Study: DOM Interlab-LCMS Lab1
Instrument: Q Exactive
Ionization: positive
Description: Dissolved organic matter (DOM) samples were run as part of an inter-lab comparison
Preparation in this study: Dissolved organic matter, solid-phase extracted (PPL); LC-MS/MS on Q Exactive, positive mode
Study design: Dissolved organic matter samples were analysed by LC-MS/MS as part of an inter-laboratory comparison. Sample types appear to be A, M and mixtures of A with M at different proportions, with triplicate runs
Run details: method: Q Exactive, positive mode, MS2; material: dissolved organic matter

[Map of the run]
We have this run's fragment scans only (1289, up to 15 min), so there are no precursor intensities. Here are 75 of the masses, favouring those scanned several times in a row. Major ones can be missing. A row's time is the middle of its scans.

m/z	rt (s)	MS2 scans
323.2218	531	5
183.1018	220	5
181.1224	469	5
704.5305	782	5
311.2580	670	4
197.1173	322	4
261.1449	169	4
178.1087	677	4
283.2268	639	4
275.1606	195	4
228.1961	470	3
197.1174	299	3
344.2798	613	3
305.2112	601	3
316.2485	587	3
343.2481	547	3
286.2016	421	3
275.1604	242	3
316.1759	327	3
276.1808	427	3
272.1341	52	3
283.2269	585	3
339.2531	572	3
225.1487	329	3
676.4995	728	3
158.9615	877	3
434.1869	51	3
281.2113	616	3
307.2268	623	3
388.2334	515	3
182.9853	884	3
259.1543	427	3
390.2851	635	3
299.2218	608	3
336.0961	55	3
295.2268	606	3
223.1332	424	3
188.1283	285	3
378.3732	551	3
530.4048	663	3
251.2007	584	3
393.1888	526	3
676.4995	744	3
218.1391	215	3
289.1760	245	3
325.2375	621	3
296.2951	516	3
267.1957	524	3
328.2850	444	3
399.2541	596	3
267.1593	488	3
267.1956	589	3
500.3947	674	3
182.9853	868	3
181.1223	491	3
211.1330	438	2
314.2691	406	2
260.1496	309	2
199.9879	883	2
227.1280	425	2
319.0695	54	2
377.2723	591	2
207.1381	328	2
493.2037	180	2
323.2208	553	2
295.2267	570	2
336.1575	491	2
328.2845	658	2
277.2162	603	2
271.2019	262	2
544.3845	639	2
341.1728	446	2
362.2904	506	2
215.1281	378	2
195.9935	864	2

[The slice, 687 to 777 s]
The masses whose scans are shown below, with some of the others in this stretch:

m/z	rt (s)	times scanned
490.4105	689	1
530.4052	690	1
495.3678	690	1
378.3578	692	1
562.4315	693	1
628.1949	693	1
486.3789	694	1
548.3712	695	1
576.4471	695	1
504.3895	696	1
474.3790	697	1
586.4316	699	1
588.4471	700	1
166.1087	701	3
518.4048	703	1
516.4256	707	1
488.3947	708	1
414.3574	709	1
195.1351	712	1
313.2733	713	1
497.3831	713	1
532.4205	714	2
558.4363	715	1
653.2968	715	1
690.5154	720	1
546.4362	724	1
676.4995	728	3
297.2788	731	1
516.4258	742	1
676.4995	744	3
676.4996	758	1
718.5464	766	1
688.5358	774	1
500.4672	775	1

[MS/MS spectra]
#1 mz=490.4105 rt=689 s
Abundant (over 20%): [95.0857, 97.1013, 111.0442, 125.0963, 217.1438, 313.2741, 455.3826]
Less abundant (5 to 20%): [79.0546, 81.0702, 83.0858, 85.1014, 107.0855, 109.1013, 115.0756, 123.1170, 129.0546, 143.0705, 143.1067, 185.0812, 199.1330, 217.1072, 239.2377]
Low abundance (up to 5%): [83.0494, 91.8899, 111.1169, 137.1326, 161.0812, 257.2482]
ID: Ion formula probably C27H56NO6+.
Annotated peaks: 79.0546: C6H7+; 81.0702: C6H9+; 83.0494: C5H7O+; 83.0858: C6H11+; 85.1014: C6H13+; 95.0857: C7H11+; 97.1013: C7H13+; 107.0855: C8H11+; 109.1013: C8H13+; 111.0442: C6H7O2+; 115.0756: C6H11O2+; 123.1170: C9H15+; 125.0963: C8H13O+; 129.0546: C6H9O3+; 143.0705: C7H11O3+; 143.1067: C8H15O2+; 161.0812: C7H13O4+; 185.0812: C9H13O4+; 199.1330: C11H19O3+; 217.1072: C10H17O5+; 217.1438: C11H21O4+; 239.2377: C16H31O+; 313.2741: C19H37O3+

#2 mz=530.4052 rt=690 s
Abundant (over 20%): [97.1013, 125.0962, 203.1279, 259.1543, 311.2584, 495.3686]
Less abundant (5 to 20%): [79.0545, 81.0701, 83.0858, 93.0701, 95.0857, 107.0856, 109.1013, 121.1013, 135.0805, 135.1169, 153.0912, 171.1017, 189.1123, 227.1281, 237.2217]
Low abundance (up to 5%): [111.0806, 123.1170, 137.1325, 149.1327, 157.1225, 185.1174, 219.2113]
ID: Likely formula C29H52O7 ([M+NH4]+, ion C29H56NO7+). (p = 1.00). Likely class: Glycerolipids.
Annotated peaks: 79.0545: C6H7+; 81.0701: C6H9+; 83.0858: C6H11+; 93.0701: C7H9+; 95.0857: C7H11+; 97.1013: C7H13+; 107.0856: C8H11+; 109.1013: C8H13+; 125.0962: C8H13O+; 135.0805: C9H11O+; 135.1169: C10H15+; 149.1327: C11H17+; 153.0912: C9H13O2+; 171.1017: C9H15O3+; 189.1123: C9H17O4+; 203.1279: C10H19O4+; 227.1281: C12H19O4+; 237.2217: C16H29O+; 259.1543: C13H23O5+; 311.2584: C19H35O3+; 495.3686: C29H51O6+ (loss of H2O + NH3)

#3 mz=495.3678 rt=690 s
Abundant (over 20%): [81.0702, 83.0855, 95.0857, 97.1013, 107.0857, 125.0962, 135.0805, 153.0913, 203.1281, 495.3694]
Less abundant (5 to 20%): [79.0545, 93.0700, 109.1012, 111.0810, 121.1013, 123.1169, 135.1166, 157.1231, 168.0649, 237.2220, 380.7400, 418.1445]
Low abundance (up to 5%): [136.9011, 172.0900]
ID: Comes out with scan 2, and the two masses fit one molecule, C29H52O7, as [M+NH4]+ there and [M+H-H2O]+ here. The ion is then C29H51O6+.
Annotated peaks: 79.0545: C6H7+; 81.0702: C6H9+; 83.0855: C6H11+; 93.0700: C7H9+; 95.0857: C7H11+; 97.1013: C7H13+; 107.0857: C8H11+; 109.1012: C8H13+; 111.0810: C7H11O+; 123.1169: C9H15+; 125.0962: C8H13O+; 135.0805: C9H11O+; 135.1166: C10H15+; 153.0913: C9H13O2+; 157.1231: C9H17O2+; 203.1281: C10H19O4+; 237.2220: C16H29O+; 495.3694: C29H51O6+ precursor

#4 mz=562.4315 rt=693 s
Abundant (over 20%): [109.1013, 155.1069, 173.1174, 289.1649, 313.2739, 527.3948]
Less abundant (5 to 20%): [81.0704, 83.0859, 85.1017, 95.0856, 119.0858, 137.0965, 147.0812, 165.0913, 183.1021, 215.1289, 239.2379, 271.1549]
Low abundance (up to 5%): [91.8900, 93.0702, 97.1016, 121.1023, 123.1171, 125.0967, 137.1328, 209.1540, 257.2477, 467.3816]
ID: Likely formula C30H56O8 ([M+NH4]+, ion C30H60NO8+). (p = 0.99).
Annotated peaks: 81.0704: C6H9+; 83.0859: C6H11+; 85.1017: C6H13+; 95.0856: C7H11+; 97.1016: C7H13+; 109.1013: C8H13+; 119.0858: C9H11+; 137.0965: C9H13O+; 147.0812: C10H11O+; 155.1069: C9H15O2+; 165.0913: C10H13O2+; 173.1174: C9H17O3+; 183.1021: C10H15O3+; 209.1540: C13H21O2+; 215.1289: C11H19O4+; 239.2379: C16H31O+; 271.1549: C14H23O5+; 289.1649: C14H25O6+; 313.2739: C19H37O3+; 527.3948: C30H55O7+ (loss of H2O + NH3)

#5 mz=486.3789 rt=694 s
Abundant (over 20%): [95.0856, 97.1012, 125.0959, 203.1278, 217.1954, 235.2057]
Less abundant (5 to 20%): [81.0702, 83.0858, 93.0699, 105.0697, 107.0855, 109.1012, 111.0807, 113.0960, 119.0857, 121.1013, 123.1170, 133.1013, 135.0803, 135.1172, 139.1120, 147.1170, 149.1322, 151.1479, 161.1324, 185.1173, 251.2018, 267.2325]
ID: Composition C27H52NO6+; not identified further. (p = 1.00).
Annotated peaks: 81.0702: C6H9+; 83.0858: C6H11+; 93.0699: C7H9+; 95.0856: C7H11+; 97.1012: C7H13+; 105.0697: C8H9+; 107.0855: C8H11+; 109.1012: C8H13+; 111.0807: C7H11O+; 113.0960: C7H13O+; 119.0857: C9H11+; 123.1170: C9H15+; 125.0959: C8H13O+; 133.1013: C10H13+; 135.0803: C9H11O+; 135.1172: C10H15+; 139.1120: C9H15O+; 147.1170: C11H15+; 149.1322: C11H17+; 151.1479: C11H19+; 161.1324: C12H17+; 185.1173: C10H17O3+; 203.1278: C10H19O4+; 217.1954: C16H25+; 235.2057: C16H27O+; 267.2325: C17H31O2+

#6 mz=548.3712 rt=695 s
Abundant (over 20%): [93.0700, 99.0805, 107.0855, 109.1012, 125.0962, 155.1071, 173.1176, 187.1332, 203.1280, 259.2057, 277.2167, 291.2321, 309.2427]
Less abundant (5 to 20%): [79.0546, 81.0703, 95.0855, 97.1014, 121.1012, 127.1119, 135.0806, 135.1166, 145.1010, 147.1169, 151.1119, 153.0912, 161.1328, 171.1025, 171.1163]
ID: Formula candidates: C28H55NO7P+, score 0.74. If right, neutral C28H54NO7P, [M+H]+. If C28H55NO7P+: assigned ions: 309.2427 C19H33O3+, 291.2321 C19H31O2+, 277.2167 C18H29O2+, 259.2057 C18H27O+, 203.1280 C10H19O4+, 187.1332 C10H19O3+, 173.1176 C9H17O3+, 171.1163 C13H15+, 171.1025 C9H15O3+, 161.1328 C12H17+, 155.1071 C9H15O2+, 153.0912 C9H13O2+, 151.1119 C10H15O+, 147.1169 C11H15+, 145.1010 C11H13+, 135.1166 C10H15+, 135.0806 C9H11O+, 127.1119 C8H15O+, 125.0962 C8H13O+, 109.1012 C8H13+, 107.0855 C8H11+, 99.0805 C6H11O+, 97.1014 C7H13+, 95.0855 C7H11+, 93.0700 C7H9+, 81.0703 C6H9+, 79.0546 C6H7+.

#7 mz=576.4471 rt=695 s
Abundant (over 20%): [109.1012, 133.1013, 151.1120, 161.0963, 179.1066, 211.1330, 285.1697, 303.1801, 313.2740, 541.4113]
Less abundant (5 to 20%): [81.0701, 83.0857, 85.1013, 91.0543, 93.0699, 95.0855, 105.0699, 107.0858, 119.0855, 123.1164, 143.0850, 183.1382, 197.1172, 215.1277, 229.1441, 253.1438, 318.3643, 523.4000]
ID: Likely formula C31H58O8 ([M+NH4]+, ion C31H62NO8+). (p = 0.99).
Annotated peaks: 81.0701: C6H9+; 83.0857: C6H11+; 85.1013: C6H13+; 91.0543: C7H7+; 93.0699: C7H9+; 95.0855: C7H11+; 105.0699: C8H9+; 107.0858: C8H11+; 109.1012: C8H13+; 119.0855: C9H11+; 123.1164: C9H15+; 133.1013: C10H13+; 143.0850: C11H11+; 151.1120: C10H15O+; 161.0963: C11H13O+; 179.1066: C11H15O2+; 183.1382: C11H19O2+; 197.1172: C11H17O3+; 211.1330: C12H19O3+; 215.1277: C11H19O4+; 229.1441: C12H21O4+; 253.1438: C14H21O4+; 285.1697: C15H25O5+; 303.1801: C15H27O6+; 313.2740: C19H37O3+; 523.4000: C31H55O6+ (loss of 2 H2O + NH3); 541.4113: C31H57O7+ (loss of H2O + NH3)

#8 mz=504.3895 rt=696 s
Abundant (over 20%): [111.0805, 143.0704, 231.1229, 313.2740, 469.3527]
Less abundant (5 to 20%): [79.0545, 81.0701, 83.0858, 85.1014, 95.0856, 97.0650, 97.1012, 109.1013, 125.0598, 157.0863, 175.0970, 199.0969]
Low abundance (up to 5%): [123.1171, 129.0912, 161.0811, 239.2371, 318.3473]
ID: Likely formula C27H50O7 ([M+NH4]+, ion C27H54NO7+). (p = 1.00). Likely class: Glycerolipids.
Annotated peaks: 79.0545: C6H7+; 81.0701: C6H9+; 83.0858: C6H11+; 85.1014: C6H13+; 95.0856: C7H11+; 97.0650: C6H9O+; 97.1012: C7H13+; 109.1013: C8H13+; 111.0805: C7H11O+; 123.1171: C9H15+; 125.0598: C7H9O2+; 129.0912: C7H13O2+; 143.0704: C7H11O3+; 157.0863: C8H13O3+; 175.0970: C8H15O4+; 199.0969: C10H15O4+; 231.1229: C11H19O5+; 313.2740: C19H37O3+; 469.3527: C27H49O6+ (loss of H2O + NH3)

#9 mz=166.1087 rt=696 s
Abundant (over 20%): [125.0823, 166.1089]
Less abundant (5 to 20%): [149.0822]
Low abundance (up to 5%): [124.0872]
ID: Composition C7H12N5+; not identified further. (p = 1.00).
Annotated peaks: 125.0823: C5H9N4+ (loss of C2H3N); 149.0822: C7H9N4+ (loss of NH3); 166.1089: C7H12N5+ precursor

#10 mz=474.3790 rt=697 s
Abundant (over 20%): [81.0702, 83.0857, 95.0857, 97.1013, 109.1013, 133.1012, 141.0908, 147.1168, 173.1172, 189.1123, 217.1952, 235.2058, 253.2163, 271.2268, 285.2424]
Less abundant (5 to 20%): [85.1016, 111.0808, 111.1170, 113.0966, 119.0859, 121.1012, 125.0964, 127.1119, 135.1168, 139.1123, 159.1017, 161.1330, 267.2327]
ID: Composition C26H52NO6+; not identified further. (p = 0.97).
Annotated peaks: 81.0702: C6H9+; 83.0857: C6H11+; 85.1016: C6H13+; 95.0857: C7H11+; 97.1013: C7H13+; 109.1013: C8H13+; 111.0808: C7H11O+; 111.1170: C8H15+; 113.0966: C7H13O+; 119.0859: C9H11+; 125.0964: C8H13O+; 127.1119: C8H15O+; 133.1012: C10H13+; 135.1168: C10H15+; 139.1123: C9H15O+; 141.0908: C8H13O2+; 147.1168: C11H15+; 159.1017: C8H15O3+; 161.1330: C12H17+; 173.1172: C9H17O3+; 189.1123: C9H17O4+; 217.1952: C16H25+; 235.2058: C16H27O+; 253.2163: C16H29O2+; 267.2327: C17H31O2+; 271.2268: C16H31O3+; 285.2424: C17H33O3+

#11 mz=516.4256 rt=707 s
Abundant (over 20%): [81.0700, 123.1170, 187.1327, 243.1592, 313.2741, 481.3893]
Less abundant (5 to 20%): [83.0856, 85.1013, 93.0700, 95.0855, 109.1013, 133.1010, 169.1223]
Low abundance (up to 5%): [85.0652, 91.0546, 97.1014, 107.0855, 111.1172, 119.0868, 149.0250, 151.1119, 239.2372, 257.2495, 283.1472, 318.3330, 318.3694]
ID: Ion formula probably C29H58NO6+.
Annotated peaks: 81.0700: C6H9+; 83.0856: C6H11+; 85.1013: C6H13+; 93.0700: C7H9+; 95.0855: C7H11+; 109.1013: C8H13+; 123.1170: C9H15+; 133.1010: C10H13+; 169.1223: C10H17O2+; 187.1327: C10H19O3+; 243.1592: C13H23O4+; 313.2741: C19H37O3+; 481.3893: C29H53O5+ (loss of H2O + NH3)

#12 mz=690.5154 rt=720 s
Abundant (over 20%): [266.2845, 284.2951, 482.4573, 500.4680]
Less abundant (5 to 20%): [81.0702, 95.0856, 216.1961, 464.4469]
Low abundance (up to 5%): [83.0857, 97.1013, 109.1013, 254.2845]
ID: Probably HexCer 31:1;O4, C37H71NO10, as [M+H]+. (p = 0.80).
Annotated peaks: 81.0702: C6H9+; 95.0856: C7H11+; 216.1961: C12H26NO2+; 266.2845: C18H36N+; 284.2951: C18H38NO+; 464.4469: C30H58NO2+; 482.4573: C30H60NO3+; 500.4680: C30H62NO4+

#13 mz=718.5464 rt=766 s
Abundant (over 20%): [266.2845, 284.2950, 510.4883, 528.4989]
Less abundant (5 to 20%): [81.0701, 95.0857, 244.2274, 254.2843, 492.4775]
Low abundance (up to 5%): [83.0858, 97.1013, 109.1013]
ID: Likely formula C39H75NO10 ([M+H]+, ion C39H76NO10+). (p = 0.93). Likely class: Sphingolipids.
Candidates for C39H75NO10 [M+H]+, with the chance of each: CCCCCCCCCCCCCCCC(O)C(COC1OC(C(=O)OC)C(O)C(O)C1O)NC(=O)C(O)CCCCCCCCCCCC (16%); something else (84%)
Annotated peaks: 81.0701: C6H9+; 95.0857: C7H11+; 244.2274: C14H30NO2+; 254.2843: C17H36N+; 266.2845: C18H36N+; 284.2950: C18H38NO+; 492.4775: C32H62NO2+; 510.4883: C32H64NO3+; 528.4989: C32H66NO4+

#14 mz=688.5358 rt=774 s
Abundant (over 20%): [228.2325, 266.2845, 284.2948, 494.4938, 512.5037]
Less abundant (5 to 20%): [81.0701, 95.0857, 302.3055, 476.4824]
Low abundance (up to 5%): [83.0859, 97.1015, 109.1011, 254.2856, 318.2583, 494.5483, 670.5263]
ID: Likely alpha-glucuronyl ceramide, CCCCCCCCCCCCCCCC(O)C(COC1OC(C(=O)O)C(O)C(O)C1O)NC(=O)CCCCCCCCCCCCC or a close isomer (C38H73NO9, [M+H]+). (p = 0.75). Likely class: Sphingolipids.
Annotated peaks: 81.0701: C6H9+; 95.0857: C7H11+; 109.1011: C8H13+; 228.2325: C14H30NO+; 266.2845: C18H36N+; 284.2948: C18H38NO+; 302.3055: C18H40NO2+; 476.4824: C32H62NO+; 494.4938: C32H64NO2+; 512.5037: C32H66NO3+

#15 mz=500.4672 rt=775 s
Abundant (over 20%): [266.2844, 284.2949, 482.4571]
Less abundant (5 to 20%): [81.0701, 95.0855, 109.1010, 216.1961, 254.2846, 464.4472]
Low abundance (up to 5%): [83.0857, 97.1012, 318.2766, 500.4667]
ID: Tentatively the lipid Cer 30:0;O3 (C30H61NO4, [M+H]+). (p = 0.53).
Annotated peaks: 81.0701: C6H9+; 83.0857: C6H11+; 95.0855: C7H11+; 97.1012: C7H13+; 109.1010: C8H13+; 216.1961: C12H26NO2+; 254.2846: C17H36N+; 266.2844: C18H36N+; 284.2949: C18H38NO+; 464.4472: C30H58NO2+ (loss of 2 H2O); 482.4571: C30H60NO3+ (loss of H2O); 500.4667: C30H62NO4+ precursor

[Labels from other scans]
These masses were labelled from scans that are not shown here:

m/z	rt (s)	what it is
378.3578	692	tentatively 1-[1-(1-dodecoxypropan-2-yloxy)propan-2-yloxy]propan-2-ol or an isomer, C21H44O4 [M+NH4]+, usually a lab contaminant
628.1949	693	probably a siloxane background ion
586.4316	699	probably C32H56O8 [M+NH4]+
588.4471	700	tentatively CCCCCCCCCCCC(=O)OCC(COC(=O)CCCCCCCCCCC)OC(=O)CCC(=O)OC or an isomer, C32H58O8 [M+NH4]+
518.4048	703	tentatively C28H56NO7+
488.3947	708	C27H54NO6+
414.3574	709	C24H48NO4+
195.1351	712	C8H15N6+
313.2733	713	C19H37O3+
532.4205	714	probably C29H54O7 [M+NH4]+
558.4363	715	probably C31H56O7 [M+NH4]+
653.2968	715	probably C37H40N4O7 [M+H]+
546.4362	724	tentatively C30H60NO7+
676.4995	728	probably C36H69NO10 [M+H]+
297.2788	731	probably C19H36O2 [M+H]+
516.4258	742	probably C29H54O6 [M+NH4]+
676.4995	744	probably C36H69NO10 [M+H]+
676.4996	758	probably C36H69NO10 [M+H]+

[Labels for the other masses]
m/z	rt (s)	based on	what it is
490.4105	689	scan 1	tentatively C27H56NO6+
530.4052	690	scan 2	probably C29H52O7 [M+NH4]+
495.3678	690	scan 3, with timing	probably [M+H-H2O]+ of the molecule that gives 530.4052 (C29H52O7)
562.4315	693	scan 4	probably C30H56O8 [M+NH4]+
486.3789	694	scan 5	C27H52NO6+
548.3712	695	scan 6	unknown
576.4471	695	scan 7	probably C31H58O8 [M+NH4]+
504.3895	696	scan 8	probably C27H50O7 [M+NH4]+
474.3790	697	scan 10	C26H52NO6+
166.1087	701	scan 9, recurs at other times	C7H12N5+ (perhaps background, or a peak's tail)
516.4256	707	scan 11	tentatively C29H58NO6+
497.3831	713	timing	probably [M+H-H2O]+ of the molecule that gives 532.4205 (C29H54O7)
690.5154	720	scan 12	likely HexCer 31:1;O4, C37H71NO10 [M+H]+
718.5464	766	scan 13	probably C39H75NO10 [M+H]+
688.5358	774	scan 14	likely alpha-glucuronyl ceramide or an isomer, C38H73NO9 [M+H]+
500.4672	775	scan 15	tentatively Cer 30:0;O3, C30H61NO4 [M+H]+

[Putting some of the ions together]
- At 690 s, 2 masses probably come from one molecule, C29H52O7: 530.4052 [M+NH4]+ and 495.3678 [M+H-H2O]+.
- At 714 s, 2 masses probably come from one molecule, C29H54O7: 532.4205 [M+NH4]+ and 497.3831 [M+H-H2O]+.